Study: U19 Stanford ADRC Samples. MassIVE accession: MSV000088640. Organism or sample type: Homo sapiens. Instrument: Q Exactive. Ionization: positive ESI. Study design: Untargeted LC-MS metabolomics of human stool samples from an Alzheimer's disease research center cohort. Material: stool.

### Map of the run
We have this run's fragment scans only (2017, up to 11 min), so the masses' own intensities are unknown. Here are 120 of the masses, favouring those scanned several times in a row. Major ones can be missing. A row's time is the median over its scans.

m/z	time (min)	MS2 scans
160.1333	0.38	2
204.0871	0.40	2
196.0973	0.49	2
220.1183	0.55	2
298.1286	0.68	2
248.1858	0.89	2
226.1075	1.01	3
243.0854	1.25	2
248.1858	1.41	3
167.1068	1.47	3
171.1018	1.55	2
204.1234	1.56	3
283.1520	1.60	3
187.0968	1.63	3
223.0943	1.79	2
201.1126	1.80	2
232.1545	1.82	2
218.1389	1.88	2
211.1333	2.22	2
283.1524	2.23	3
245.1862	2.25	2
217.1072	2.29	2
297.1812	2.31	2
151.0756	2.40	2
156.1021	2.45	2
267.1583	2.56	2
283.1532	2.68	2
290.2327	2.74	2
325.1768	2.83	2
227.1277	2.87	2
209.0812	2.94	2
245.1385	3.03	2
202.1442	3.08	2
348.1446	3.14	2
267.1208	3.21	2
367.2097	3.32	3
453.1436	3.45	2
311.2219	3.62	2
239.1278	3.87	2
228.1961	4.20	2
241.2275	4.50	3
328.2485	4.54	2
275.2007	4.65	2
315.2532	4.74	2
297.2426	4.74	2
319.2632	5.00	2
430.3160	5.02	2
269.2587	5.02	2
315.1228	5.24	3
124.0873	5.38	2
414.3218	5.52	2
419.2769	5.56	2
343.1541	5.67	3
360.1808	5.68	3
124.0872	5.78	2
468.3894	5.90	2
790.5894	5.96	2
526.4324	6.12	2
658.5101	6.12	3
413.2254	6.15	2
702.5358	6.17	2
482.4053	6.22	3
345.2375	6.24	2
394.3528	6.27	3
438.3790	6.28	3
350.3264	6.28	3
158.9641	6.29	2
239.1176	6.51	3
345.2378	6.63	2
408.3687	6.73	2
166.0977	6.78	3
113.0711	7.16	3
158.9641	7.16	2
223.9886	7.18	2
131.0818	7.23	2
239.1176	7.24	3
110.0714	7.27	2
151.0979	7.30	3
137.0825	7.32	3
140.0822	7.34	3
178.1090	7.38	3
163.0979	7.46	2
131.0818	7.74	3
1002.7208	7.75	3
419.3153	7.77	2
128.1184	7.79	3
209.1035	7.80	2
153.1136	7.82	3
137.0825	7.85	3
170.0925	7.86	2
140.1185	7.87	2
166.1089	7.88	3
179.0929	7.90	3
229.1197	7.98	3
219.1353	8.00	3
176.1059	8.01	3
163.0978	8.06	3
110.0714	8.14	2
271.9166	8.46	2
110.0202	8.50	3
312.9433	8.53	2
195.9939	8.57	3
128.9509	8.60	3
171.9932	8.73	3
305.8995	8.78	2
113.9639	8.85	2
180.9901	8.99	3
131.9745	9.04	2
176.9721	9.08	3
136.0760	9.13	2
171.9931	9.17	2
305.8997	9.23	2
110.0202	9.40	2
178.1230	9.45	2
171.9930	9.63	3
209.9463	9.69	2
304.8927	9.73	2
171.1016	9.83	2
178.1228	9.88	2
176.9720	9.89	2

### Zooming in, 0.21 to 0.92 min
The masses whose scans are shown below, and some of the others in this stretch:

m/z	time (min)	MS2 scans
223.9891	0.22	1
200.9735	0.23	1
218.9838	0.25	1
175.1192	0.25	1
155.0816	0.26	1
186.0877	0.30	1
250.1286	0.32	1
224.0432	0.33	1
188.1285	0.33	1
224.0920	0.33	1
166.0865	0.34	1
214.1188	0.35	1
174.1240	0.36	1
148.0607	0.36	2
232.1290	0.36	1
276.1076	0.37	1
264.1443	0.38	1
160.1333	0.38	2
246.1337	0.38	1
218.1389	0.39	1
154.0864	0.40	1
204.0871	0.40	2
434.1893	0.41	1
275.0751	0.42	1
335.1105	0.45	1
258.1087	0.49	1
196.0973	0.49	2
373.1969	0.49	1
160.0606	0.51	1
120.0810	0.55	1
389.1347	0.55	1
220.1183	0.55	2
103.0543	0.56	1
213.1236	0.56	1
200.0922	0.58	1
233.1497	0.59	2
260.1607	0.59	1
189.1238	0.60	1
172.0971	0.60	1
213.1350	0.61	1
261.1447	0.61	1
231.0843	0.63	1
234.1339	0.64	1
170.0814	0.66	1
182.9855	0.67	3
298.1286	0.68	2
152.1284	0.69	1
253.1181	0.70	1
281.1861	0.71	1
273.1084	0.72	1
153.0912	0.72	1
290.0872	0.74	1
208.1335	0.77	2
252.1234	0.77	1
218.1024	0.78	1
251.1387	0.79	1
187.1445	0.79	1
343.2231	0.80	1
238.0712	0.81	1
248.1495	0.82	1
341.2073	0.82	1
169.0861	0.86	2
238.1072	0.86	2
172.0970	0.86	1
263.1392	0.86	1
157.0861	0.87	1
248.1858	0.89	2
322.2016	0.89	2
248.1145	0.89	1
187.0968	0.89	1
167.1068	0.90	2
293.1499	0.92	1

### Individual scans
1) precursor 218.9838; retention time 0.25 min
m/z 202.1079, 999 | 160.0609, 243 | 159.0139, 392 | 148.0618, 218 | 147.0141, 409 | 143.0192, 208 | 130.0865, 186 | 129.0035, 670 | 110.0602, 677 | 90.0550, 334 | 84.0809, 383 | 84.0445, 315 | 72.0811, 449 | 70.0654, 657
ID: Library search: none. No confident formula.

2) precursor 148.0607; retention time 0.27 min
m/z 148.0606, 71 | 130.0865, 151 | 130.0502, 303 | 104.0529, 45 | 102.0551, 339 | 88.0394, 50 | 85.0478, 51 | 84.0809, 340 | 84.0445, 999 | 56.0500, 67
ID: Level 3: C5H9NO4 | [M+H]+ | glutamic acid or isomer | NC(CCC(=O)O)C(=O)O.
Annotated peaks: 148.0606 = precursor | 130.0502 = C5H8NO3+ (loss of H2O) | 102.0551 = C4H8NO2+ (loss of CH2O2) | 84.0445 = C4H6NO+ (loss of CH2O2 + H2O) | 56.0500 = C3H6N+ (loss of C2H4O4)

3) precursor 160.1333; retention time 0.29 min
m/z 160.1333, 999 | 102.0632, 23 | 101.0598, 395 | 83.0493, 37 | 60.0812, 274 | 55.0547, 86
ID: The ion is C8H18NO2+.
Annotated peaks: 160.1333 = precursor | 101.0598 = C5H9O2+ (loss of C3H9N) | 83.0493 = C5H7O+ | 60.0812 = C3H10N+ | 55.0547 = C4H7+

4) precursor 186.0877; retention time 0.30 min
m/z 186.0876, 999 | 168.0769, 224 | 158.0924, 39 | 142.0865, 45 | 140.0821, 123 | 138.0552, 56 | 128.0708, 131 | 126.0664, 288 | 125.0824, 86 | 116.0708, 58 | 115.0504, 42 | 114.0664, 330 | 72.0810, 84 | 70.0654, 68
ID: Ion C7H12N3O3+, likely [M+H]+ of C7H11N3O3; structure open.
Annotated peaks: 186.0876 = precursor | 168.0769 = C7H10N3O2+ (loss of H2O) | 158.0924 = C6H12N3O2+ (loss of CO) | 140.0821 = C6H10N3O+ (loss of CH2O2) | 128.0708 = C6H10NO2+ (loss of CH2N2O) | 126.0664 = C5H8N3O+ (loss of C2H4O2) | 115.0504 = C4H7N2O2+ (loss of C3H5NO) | 114.0664 = C4H8N3O+ (loss of C3H4O2) | 72.0810 = C4H10N+ | 70.0654 = C4H8N+

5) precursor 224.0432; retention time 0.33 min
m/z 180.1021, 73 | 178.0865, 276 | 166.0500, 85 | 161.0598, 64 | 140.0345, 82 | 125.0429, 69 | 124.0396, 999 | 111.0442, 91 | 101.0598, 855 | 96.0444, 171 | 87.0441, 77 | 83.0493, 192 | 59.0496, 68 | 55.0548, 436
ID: Elutes with scan 4, and together they fit one molecule, C7H11N3O3, as [M+H]+ there and [M+K]+ here. That would make the ion C7H11KN3O3+.
Annotated peaks: 140.0345 = C6H6NO3+ (loss of CH5KN2) | 124.0396 = C6H6NO2+ | 111.0442 = C6H7O2+ | 101.0598 = C5H9O2+ | 96.0444 = C5H6NO+ | 87.0441 = C4H7O2+ | 83.0493 = C5H7O+ | 59.0496 = C3H7O+ | 55.0548 = C4H7+

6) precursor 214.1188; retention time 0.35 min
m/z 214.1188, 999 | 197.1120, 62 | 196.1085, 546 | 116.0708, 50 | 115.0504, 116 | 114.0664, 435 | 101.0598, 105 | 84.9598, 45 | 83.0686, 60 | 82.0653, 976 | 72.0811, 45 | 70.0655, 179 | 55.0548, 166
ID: The ion is C9H16N3O3+.
Annotated peaks: 214.1188 = precursor | 196.1085 = C9H14N3O2+ (loss of H2O) | 115.0504 = C4H7N2O2+ (loss of C5H9NO) | 114.0664 = C4H8N3O+ | 101.0598 = C5H9O2+ | 82.0653 = C5H8N+ | 72.0811 = C4H10N+ | 70.0655 = C4H8N+ | 55.0548 = C4H7+

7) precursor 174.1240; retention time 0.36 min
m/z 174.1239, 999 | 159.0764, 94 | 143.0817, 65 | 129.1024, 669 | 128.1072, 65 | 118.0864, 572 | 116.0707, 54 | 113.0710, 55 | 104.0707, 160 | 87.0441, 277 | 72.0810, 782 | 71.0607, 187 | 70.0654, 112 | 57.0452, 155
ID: Ion C7H16N3O2+, likely [M+H]+ of C7H15N3O2; structure open.
Annotated peaks: 174.1239 = precursor | 143.0817 = C6H11N2O2+ (loss of CH5N) | 129.1024 = C6H13N2O+ (loss of CH3NO) | 118.0864 = C5H12NO2+ (loss of C2H4N2) | 116.0707 = C5H10NO2+ (loss of C2H6N2) | 113.0710 = C5H9N2O+ (loss of C2H7NO) | 104.0707 = C4H10NO2+ (loss of C3H6N2) | 87.0441 = C4H7O2+ (loss of C3H9N3) | 72.0810 = C4H10N+ | 71.0607 = C3H7N2+ | 70.0654 = C4H8N+ | 57.0452 = C2H5N2+
Ranked candidates for C7H15N3O2 [M+H]+: CN=C(N)NC(C(=O)O)C(C)C (in silico), p=0.05 | CN=C(NC)NCCCC(=O)O (in silico), p=0.04 | NIO, CC(=N)NCCCC(N)C(=O)O, p=0.04 | not listed, p=0.87

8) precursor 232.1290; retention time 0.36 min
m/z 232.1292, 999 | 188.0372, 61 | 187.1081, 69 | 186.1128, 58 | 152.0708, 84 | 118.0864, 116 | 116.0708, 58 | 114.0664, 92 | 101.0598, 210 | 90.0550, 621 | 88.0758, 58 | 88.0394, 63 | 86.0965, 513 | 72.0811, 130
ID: Ion C9H18N3O4+, likely [M+H]+ of C9H17N3O4; structure open.
Annotated peaks: 232.1292 = precursor | 187.1081 = C8H15N2O3+ (loss of CH3NO) | 152.0708 = C8H10NO2+ | 118.0864 = C5H12NO2+ | 116.0708 = C5H10NO2+ | 114.0664 = C4H8N3O+ | 101.0598 = C5H9O2+ | 90.0550 = C3H8NO2+ | 88.0758 = C4H10NO+ | 88.0394 = C3H6NO2+ | 86.0965 = C5H12N+ | 72.0811 = C4H10N+

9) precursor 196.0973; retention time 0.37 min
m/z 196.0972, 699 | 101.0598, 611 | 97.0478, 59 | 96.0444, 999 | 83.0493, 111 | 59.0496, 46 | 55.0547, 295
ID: The ion is C10H14NO3+.
Annotated peaks: 196.0972 = precursor | 101.0598 = C5H9O2+ (loss of C5H5NO) | 96.0444 = C5H6NO+ | 83.0493 = C5H7O+ | 59.0496 = C3H7O+ | 55.0547 = C4H7+
Ranked candidates for C10H13NO3 [M+H]+: 5-(4-oxo-1-pyridinyl)pentanoic acid, O=C(O)CCCCn1ccc(=O)cc1, p=0.14 | O=C([O-])CCCC[n+]1cccc(O)c1 (in silico), p=0.03 | not listed, p=0.83

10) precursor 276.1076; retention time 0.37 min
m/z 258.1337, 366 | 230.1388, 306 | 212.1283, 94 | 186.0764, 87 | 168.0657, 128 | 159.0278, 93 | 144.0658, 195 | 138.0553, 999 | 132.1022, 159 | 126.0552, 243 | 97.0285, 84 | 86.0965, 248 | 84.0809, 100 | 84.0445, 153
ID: The ion is C11H18NO7+.
Annotated peaks: 186.0764 = C8H12NO4+ (loss of C3H6O3) | 168.0657 = C8H10NO3+ | 144.0658 = C6H10NO3+ | 138.0553 = C7H8NO2+ | 132.1022 = C6H14NO2+ | 126.0552 = C6H8NO2+ | 97.0285 = C5H5O2+ | 86.0965 = C5H12N+ | 84.0809 = C5H10N+ | 84.0445 = C4H6NO+
Ranked candidates: CC(O)=NC1C2OCC(O2)C(O)C1OC(C)C(=O)O as [M+H]+, p=0.18 | N-Acetylmuramic Acid, CC(=O)NC1C(O)OC(CO)C(O)C1OC(C)C(=O)O as [M+H-H2O]+, p=0.16 | not listed, p=0.66

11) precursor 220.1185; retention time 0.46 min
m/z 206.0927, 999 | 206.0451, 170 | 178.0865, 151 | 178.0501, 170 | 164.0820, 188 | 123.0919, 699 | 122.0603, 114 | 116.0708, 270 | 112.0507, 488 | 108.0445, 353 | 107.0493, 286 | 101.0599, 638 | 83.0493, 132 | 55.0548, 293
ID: Best ion formula, uncertain: C9H18NO5+. This scan alone may not settle the call.

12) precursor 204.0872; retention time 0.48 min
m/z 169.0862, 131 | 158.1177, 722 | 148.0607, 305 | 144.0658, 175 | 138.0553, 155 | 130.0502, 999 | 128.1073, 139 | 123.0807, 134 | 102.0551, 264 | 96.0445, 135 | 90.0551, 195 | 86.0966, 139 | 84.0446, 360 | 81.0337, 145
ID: [M+H]+ of C8H13NO5; a weak lead is 2-(propanoylamino)pentanedioic acid, CCC(=O)NC(CCC(=O)O)C(=O)O or something close to it.
Annotated peaks: 148.0607 = C5H10NO4+ (loss of C3H4O) | 144.0658 = C6H10NO3+ (loss of C2H4O2) | 138.0553 = C7H8NO2+ | 130.0502 = C5H8NO3+ (loss of C3H6O2) | 102.0551 = C4H8NO2+ | 96.0445 = C5H6NO+ | 90.0551 = C3H8NO2+ | 86.0966 = C5H12N+ | 84.0446 = C4H6NO+ | 81.0337 = C5H5O+
Ranked candidates for C8H13NO5 [M+H]+: 2-(propanoylamino)pentanedioic acid, CCC(=O)NC(CCC(=O)O)C(=O)O, p=0.41 | not listed, p=0.59

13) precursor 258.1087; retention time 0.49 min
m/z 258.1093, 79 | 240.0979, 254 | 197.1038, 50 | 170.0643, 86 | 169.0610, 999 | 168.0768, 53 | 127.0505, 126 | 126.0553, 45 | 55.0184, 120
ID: Ion C10H16N3O5+, likely [M+H]+ of C10H15N3O5; structure open.
Annotated peaks: 258.1093 = precursor | 240.0979 = C10H14N3O4+ (loss of H2O) | 169.0610 = C7H9N2O3+ (loss of C3H7NO2) | 168.0768 = C7H10N3O2+ (loss of C3H6O3) | 127.0505 = C5H7N2O2+ | 126.0553 = C6H8NO2+ | 55.0184 = C3H3O+

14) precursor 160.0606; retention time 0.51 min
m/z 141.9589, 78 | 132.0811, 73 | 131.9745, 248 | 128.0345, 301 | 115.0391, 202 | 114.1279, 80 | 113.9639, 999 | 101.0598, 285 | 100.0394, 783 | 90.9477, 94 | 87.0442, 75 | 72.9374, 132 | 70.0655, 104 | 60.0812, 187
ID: Ion C6H10NO4+, likely [M+H]+ of C6H9NO4; structure open.
Annotated peaks: 128.0345 = C5H6NO3+ (loss of CH4O) | 115.0391 = C5H7O3+ (loss of CH3NO) | 101.0598 = C5H9O2+ (loss of CHNO2) | 100.0394 = C4H6NO2+ (loss of C2H4O2) | 87.0442 = C4H7O2+ (loss of C2H3NO2) | 70.0655 = C4H8N+ (loss of C2H2O4) | 60.0812 = C3H10N+ (loss of C3O4)

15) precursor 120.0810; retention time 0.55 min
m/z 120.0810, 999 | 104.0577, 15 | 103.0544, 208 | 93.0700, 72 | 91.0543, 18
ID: The ion is C8H10N+.
Annotated peaks: 120.0810 = precursor | 103.0544 = C8H7+ (loss of NH3) | 93.0700 = C7H9+ (loss of HCN) | 91.0543 = C7H7+ (loss of CH3N)

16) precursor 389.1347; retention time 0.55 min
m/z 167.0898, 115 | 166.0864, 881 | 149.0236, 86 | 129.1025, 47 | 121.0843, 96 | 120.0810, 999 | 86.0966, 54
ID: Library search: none. No confident formula. Low-mass fragments fit 120.0810 C8H10N+, 86.0966 C5H12N+. Commonly read as 120.0810 (phenylalanine immonium), though other structures fit.

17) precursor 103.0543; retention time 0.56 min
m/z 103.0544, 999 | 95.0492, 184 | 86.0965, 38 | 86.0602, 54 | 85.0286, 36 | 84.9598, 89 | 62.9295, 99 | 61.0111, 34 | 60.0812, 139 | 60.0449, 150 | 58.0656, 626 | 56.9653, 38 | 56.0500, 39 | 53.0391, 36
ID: The ion is C8H7+. Another ion of the same compound would help confirm this.

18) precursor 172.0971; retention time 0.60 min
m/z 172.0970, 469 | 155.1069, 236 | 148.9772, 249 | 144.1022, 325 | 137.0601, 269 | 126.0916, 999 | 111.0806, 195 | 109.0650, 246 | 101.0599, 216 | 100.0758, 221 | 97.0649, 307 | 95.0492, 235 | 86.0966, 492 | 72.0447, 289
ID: The ion is C8H14NO3+.
Annotated peaks: 172.0970 = precursor | 144.1022 = C7H14NO2+ (loss of CO) | 137.0601 = C8H9O2+ (loss of H2O + NH3) | 126.0916 = C7H12NO+ (loss of CH2O2) | 111.0806 = C7H11O+ (loss of CH3NO2) | 109.0650 = C7H9O+ (loss of CH5NO2) | 101.0599 = C5H9O2+ (loss of C3H5NO) | 100.0758 = C5H10NO+ (loss of C3H4O2) | 97.0649 = C6H9O+ (loss of C2H5NO2) | 95.0492 = C6H7O+ (loss of C2H7NO2) | 86.0966 = C5H12N+ (loss of C3H2O3) | 72.0447 = C3H6NO+

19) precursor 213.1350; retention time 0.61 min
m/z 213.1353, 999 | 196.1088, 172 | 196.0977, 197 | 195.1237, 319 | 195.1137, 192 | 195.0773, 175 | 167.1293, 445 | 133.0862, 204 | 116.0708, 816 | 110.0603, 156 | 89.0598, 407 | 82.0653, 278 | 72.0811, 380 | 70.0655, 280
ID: Ion C9H17N4O2+, likely [M+H]+ of C9H16N4O2; structure open.
Annotated peaks: 213.1353 = precursor | 196.1088 = C9H14N3O2+ (loss of NH3) | 195.1237 = C9H15N4O+ (loss of H2O) | 167.1293 = C8H15N4+ (loss of CH2O2) | 116.0708 = C5H10NO2+ (loss of C4H7N3) | 110.0603 = C6H8NO+ | 82.0653 = C5H8N+ | 72.0811 = C4H10N+ | 70.0655 = C4H8N+

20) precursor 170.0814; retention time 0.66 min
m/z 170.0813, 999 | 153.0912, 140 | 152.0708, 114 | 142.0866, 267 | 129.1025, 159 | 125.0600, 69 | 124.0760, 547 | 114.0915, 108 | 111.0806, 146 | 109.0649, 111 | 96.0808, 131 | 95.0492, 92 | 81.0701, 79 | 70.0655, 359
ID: The ion is C8H12NO3+.
Annotated peaks: 170.0813 = precursor | 152.0708 = C8H10NO2+ (loss of H2O) | 142.0866 = C7H12NO2+ (loss of CO) | 125.0600 = C7H9O2+ (loss of CH3NO) | 124.0760 = C7H10NO+ (loss of CH2O2) | 114.0915 = C6H12NO+ (loss of C2O2) | 111.0806 = C7H11O+ (loss of CHNO2) | 109.0649 = C7H9O+ (loss of CH3NO2) | 96.0808 = C6H10N+ (loss of C2H2O3) | 95.0492 = C6H7O+ (loss of C2H5NO2) | 81.0701 = C6H9+ (loss of C2H3NO3) | 70.0655 = C4H8N+

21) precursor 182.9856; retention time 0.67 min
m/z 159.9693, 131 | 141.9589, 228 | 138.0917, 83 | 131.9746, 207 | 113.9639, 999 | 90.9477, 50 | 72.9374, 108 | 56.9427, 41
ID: Likely inorganic or metal-containing ion.

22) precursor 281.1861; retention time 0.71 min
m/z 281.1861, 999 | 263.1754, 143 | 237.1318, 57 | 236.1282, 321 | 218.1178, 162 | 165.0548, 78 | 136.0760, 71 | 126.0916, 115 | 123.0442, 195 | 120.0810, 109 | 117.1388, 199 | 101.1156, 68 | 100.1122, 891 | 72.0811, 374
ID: Ion C15H25N2O3+, likely [M+H]+ of C15H24N2O3; structure open.
Annotated peaks: 281.1861 = precursor | 263.1754 = C15H23N2O2+ (loss of H2O) | 236.1282 = C13H18NO3+ (loss of C2H7N) | 218.1178 = C13H16NO2+ | 165.0548 = C9H9O3+ | 136.0760 = C8H10NO+ | 126.0916 = C7H12NO+ | 123.0442 = C7H7O2+ | 120.0810 = C8H10N+ | 117.1388 = C6H17N2+ | 100.1122 = C6H14N+ | 72.0811 = C4H10N+

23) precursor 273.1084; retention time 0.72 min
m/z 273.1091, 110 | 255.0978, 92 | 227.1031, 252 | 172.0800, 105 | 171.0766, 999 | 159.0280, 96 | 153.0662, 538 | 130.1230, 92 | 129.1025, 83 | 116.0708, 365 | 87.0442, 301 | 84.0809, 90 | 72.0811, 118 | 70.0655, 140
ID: Ion C11H17N2O6+, likely [M+H]+ of C11H16N2O6; structure open. Likely class: Carboxylic acids and derivatives.
Annotated peaks: 273.1091 = precursor | 255.0978 = C11H15N2O5+ (loss of H2O) | 227.1031 = C10H15N2O4+ (loss of CH2O2) | 171.0766 = C7H11N2O3+ | 159.0280 = C6H7O5+ | 153.0662 = C7H9N2O2+ | 129.1025 = C6H13N2O+ | 116.0708 = C5H10NO2+ | 87.0442 = C4H7O2+ | 84.0809 = C5H10N+ | 72.0811 = C4H10N+ | 70.0655 = C4H8N+

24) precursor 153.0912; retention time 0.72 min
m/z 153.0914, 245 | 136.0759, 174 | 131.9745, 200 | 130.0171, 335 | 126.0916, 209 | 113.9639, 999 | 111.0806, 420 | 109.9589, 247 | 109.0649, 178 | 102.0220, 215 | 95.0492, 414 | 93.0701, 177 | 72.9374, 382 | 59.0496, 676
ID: Ion C9H13O2+, likely [M+H]+ of C9H12O2; structure open.

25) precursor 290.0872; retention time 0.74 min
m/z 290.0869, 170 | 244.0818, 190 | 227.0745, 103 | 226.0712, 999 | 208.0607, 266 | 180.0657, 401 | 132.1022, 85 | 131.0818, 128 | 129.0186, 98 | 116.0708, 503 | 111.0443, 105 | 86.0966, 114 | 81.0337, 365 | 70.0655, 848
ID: The ion is C11H16NO8+.
Annotated peaks: 290.0869 = precursor | 244.0818 = C10H14NO6+ (loss of CH2O2) | 226.0712 = C10H12NO5+ (loss of CH2O2 + H2O) | 208.0607 = C10H10NO4+ | 180.0657 = C9H10NO3+ | 129.0186 = C5H5O4+ | 116.0708 = C5H10NO2+ | 111.0443 = C6H7O2+ | 86.0966 = C5H12N+ | 81.0337 = C5H5O+ | 70.0655 = C4H8N+

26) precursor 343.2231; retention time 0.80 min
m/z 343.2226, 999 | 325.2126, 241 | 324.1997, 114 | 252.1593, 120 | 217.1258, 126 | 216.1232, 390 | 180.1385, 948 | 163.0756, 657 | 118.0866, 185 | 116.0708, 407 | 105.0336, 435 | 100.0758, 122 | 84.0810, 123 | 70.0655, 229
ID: The ion is C17H31N2O5+.
Annotated peaks: 343.2226 = precursor | 325.2126 = C17H29N2O4+ (loss of H2O) | 252.1593 = C14H22NO3+ (loss of C3H9NO2) | 216.1232 = C10H18NO4+ | 180.1385 = C11H18NO+ | 163.0756 = C10H11O2+ | 118.0866 = C5H12NO2+ | 116.0708 = C5H10NO2+ | 105.0336 = C7H5O+ | 100.0758 = C5H10NO+ | 84.0810 = C5H10N+ | 70.0655 = C4H8N+

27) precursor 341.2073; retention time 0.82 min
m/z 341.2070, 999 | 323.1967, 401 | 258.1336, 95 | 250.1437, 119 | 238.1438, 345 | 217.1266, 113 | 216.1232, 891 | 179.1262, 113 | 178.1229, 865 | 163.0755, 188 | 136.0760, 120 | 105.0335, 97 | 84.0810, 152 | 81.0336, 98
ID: Ion C17H29N2O5+, likely [M+H]+ of C17H28N2O5; structure open.
Annotated peaks: 341.2070 = precursor | 323.1967 = C17H27N2O4+ (loss of H2O) | 258.1336 = C12H20NO5+ (loss of C5H9N) | 250.1437 = C14H20NO3+ (loss of C3H9NO2) | 238.1438 = C13H20NO3+ | 216.1232 = C10H18NO4+ | 178.1229 = C11H16NO+ | 163.0755 = C10H11O2+ | 136.0760 = C8H10NO+ | 105.0335 = C7H5O+ | 84.0810 = C5H10N+ | 81.0336 = C5H5O+

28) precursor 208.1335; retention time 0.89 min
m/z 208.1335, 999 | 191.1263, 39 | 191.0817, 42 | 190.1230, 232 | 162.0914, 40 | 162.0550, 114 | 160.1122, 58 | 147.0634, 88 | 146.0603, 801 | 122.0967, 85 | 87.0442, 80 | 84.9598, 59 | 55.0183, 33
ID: The ion is C12H18NO2+.
Annotated peaks: 208.1335 = precursor | 190.1230 = C12H16NO+ (loss of H2O) | 162.0914 = C10H12NO+ (loss of C2H6O) | 160.1122 = C11H14N+ (loss of CH4O2) | 146.0603 = C9H8NO+ | 122.0967 = C8H12N+ (loss of C4H6O2) | 87.0442 = C4H7O2+ | 55.0183 = C3H3O+

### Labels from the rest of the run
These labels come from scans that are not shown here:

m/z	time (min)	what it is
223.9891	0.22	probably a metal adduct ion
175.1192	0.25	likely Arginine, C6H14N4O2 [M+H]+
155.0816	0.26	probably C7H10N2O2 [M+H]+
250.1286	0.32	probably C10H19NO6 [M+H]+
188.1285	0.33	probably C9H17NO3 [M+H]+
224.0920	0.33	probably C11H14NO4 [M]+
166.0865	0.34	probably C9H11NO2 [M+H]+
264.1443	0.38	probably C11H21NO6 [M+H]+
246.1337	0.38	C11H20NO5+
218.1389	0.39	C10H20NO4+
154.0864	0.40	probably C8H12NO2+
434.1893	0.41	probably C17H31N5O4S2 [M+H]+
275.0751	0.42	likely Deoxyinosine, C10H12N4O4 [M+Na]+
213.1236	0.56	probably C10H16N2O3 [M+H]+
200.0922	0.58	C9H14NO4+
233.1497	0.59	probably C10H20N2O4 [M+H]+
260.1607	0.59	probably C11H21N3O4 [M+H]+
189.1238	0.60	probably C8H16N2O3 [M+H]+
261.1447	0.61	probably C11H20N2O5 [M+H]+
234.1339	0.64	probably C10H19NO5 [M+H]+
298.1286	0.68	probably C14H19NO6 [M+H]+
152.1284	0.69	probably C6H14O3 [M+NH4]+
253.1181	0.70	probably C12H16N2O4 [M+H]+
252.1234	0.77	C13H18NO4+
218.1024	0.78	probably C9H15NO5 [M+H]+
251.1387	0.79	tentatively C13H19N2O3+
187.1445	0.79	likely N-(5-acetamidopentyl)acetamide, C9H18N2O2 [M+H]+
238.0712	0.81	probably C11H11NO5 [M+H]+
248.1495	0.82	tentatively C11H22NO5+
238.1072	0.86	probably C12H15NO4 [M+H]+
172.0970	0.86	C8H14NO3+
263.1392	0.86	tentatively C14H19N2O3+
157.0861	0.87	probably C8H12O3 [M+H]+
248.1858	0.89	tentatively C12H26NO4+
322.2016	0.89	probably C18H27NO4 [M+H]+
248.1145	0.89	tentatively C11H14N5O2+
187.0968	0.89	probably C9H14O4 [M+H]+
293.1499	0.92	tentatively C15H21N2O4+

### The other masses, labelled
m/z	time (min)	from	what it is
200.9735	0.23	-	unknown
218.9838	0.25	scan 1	unknown
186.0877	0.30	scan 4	probably C7H11N3O3 [M+H]+
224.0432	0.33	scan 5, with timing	probably [M+K]+ of the molecule that gives 186.0877 (C7H11N3O3)
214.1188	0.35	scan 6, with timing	probably [M+H-H2O]+ of the molecule that gives 232.1290 (C9H17N3O4)
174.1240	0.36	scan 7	probably C7H15N3O2 [M+H]+
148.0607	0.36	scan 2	tentatively glutamic acid or an isomer, C5H9NO4 [M+H]+
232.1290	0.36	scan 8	probably C9H17N3O4 [M+H]+
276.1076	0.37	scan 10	C11H18NO7+
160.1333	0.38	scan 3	C8H18NO2+
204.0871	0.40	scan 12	tentatively 2-(propanoylamino)pentanedioic acid or an isomer, C8H13NO5 [M+H]+
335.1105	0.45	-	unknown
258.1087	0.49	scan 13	probably C10H15N3O5 [M+H]+
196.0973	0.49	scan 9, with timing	probably [M+H-NH3]+ of the molecule that gives 213.1236 (C10H16N2O3)
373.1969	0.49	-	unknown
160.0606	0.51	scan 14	probably C6H9NO4 [M+H]+
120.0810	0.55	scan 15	C8H10N+
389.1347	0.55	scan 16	unknown
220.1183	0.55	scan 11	tentatively C9H18NO5+
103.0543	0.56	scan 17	probably C8H7+
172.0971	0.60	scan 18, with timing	probably [M+H-NH3]+ of the molecule that gives 189.1238 (C8H16N2O3)
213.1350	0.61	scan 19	probably C9H16N4O2 [M+H]+
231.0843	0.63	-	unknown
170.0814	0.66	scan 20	C8H12NO3+
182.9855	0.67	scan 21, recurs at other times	probably an inorganic or metal-containing ion (perhaps background, or a peak's tail)
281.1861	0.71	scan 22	probably C15H24N2O3 [M+H]+
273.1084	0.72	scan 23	probably C11H16N2O6 [M+H]+
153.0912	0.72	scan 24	probably C9H12O2 [M+H]+
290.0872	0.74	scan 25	C11H16NO8+
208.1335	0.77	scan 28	C12H18NO2+
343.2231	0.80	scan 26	C17H31N2O5+
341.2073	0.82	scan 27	probably C17H28N2O5 [M+H]+
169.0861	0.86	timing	probably [M+H-H2O]+ of the molecule that gives 187.0968 (C9H14O4)
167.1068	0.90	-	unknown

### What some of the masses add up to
- At 0.30 min, 2 masses probably come from one molecule, C7H11N3O3: 186.0877 [M+H]+ and 224.0432 [M+K]+.
- At 0.36 min, 2 masses probably come from one molecule, C9H17N3O4: 232.1290 [M+H]+ and 214.1188 [M+H-H2O]+.
- At 0.56 min, 2 masses probably come from one molecule, C10H16N2O3: 213.1236 [M+H]+ and 196.0973 [M+H-NH3]+.
- At 0.60 min, 2 masses probably come from one molecule, C8H16N2O3: 189.1238 [M+H]+ and 172.0971 [M+H-NH3]+.
- At 0.89 min, 2 masses probably come from one molecule, C9H14O4: 187.0968 [M+H]+ and 169.0861 [M+H-H2O]+.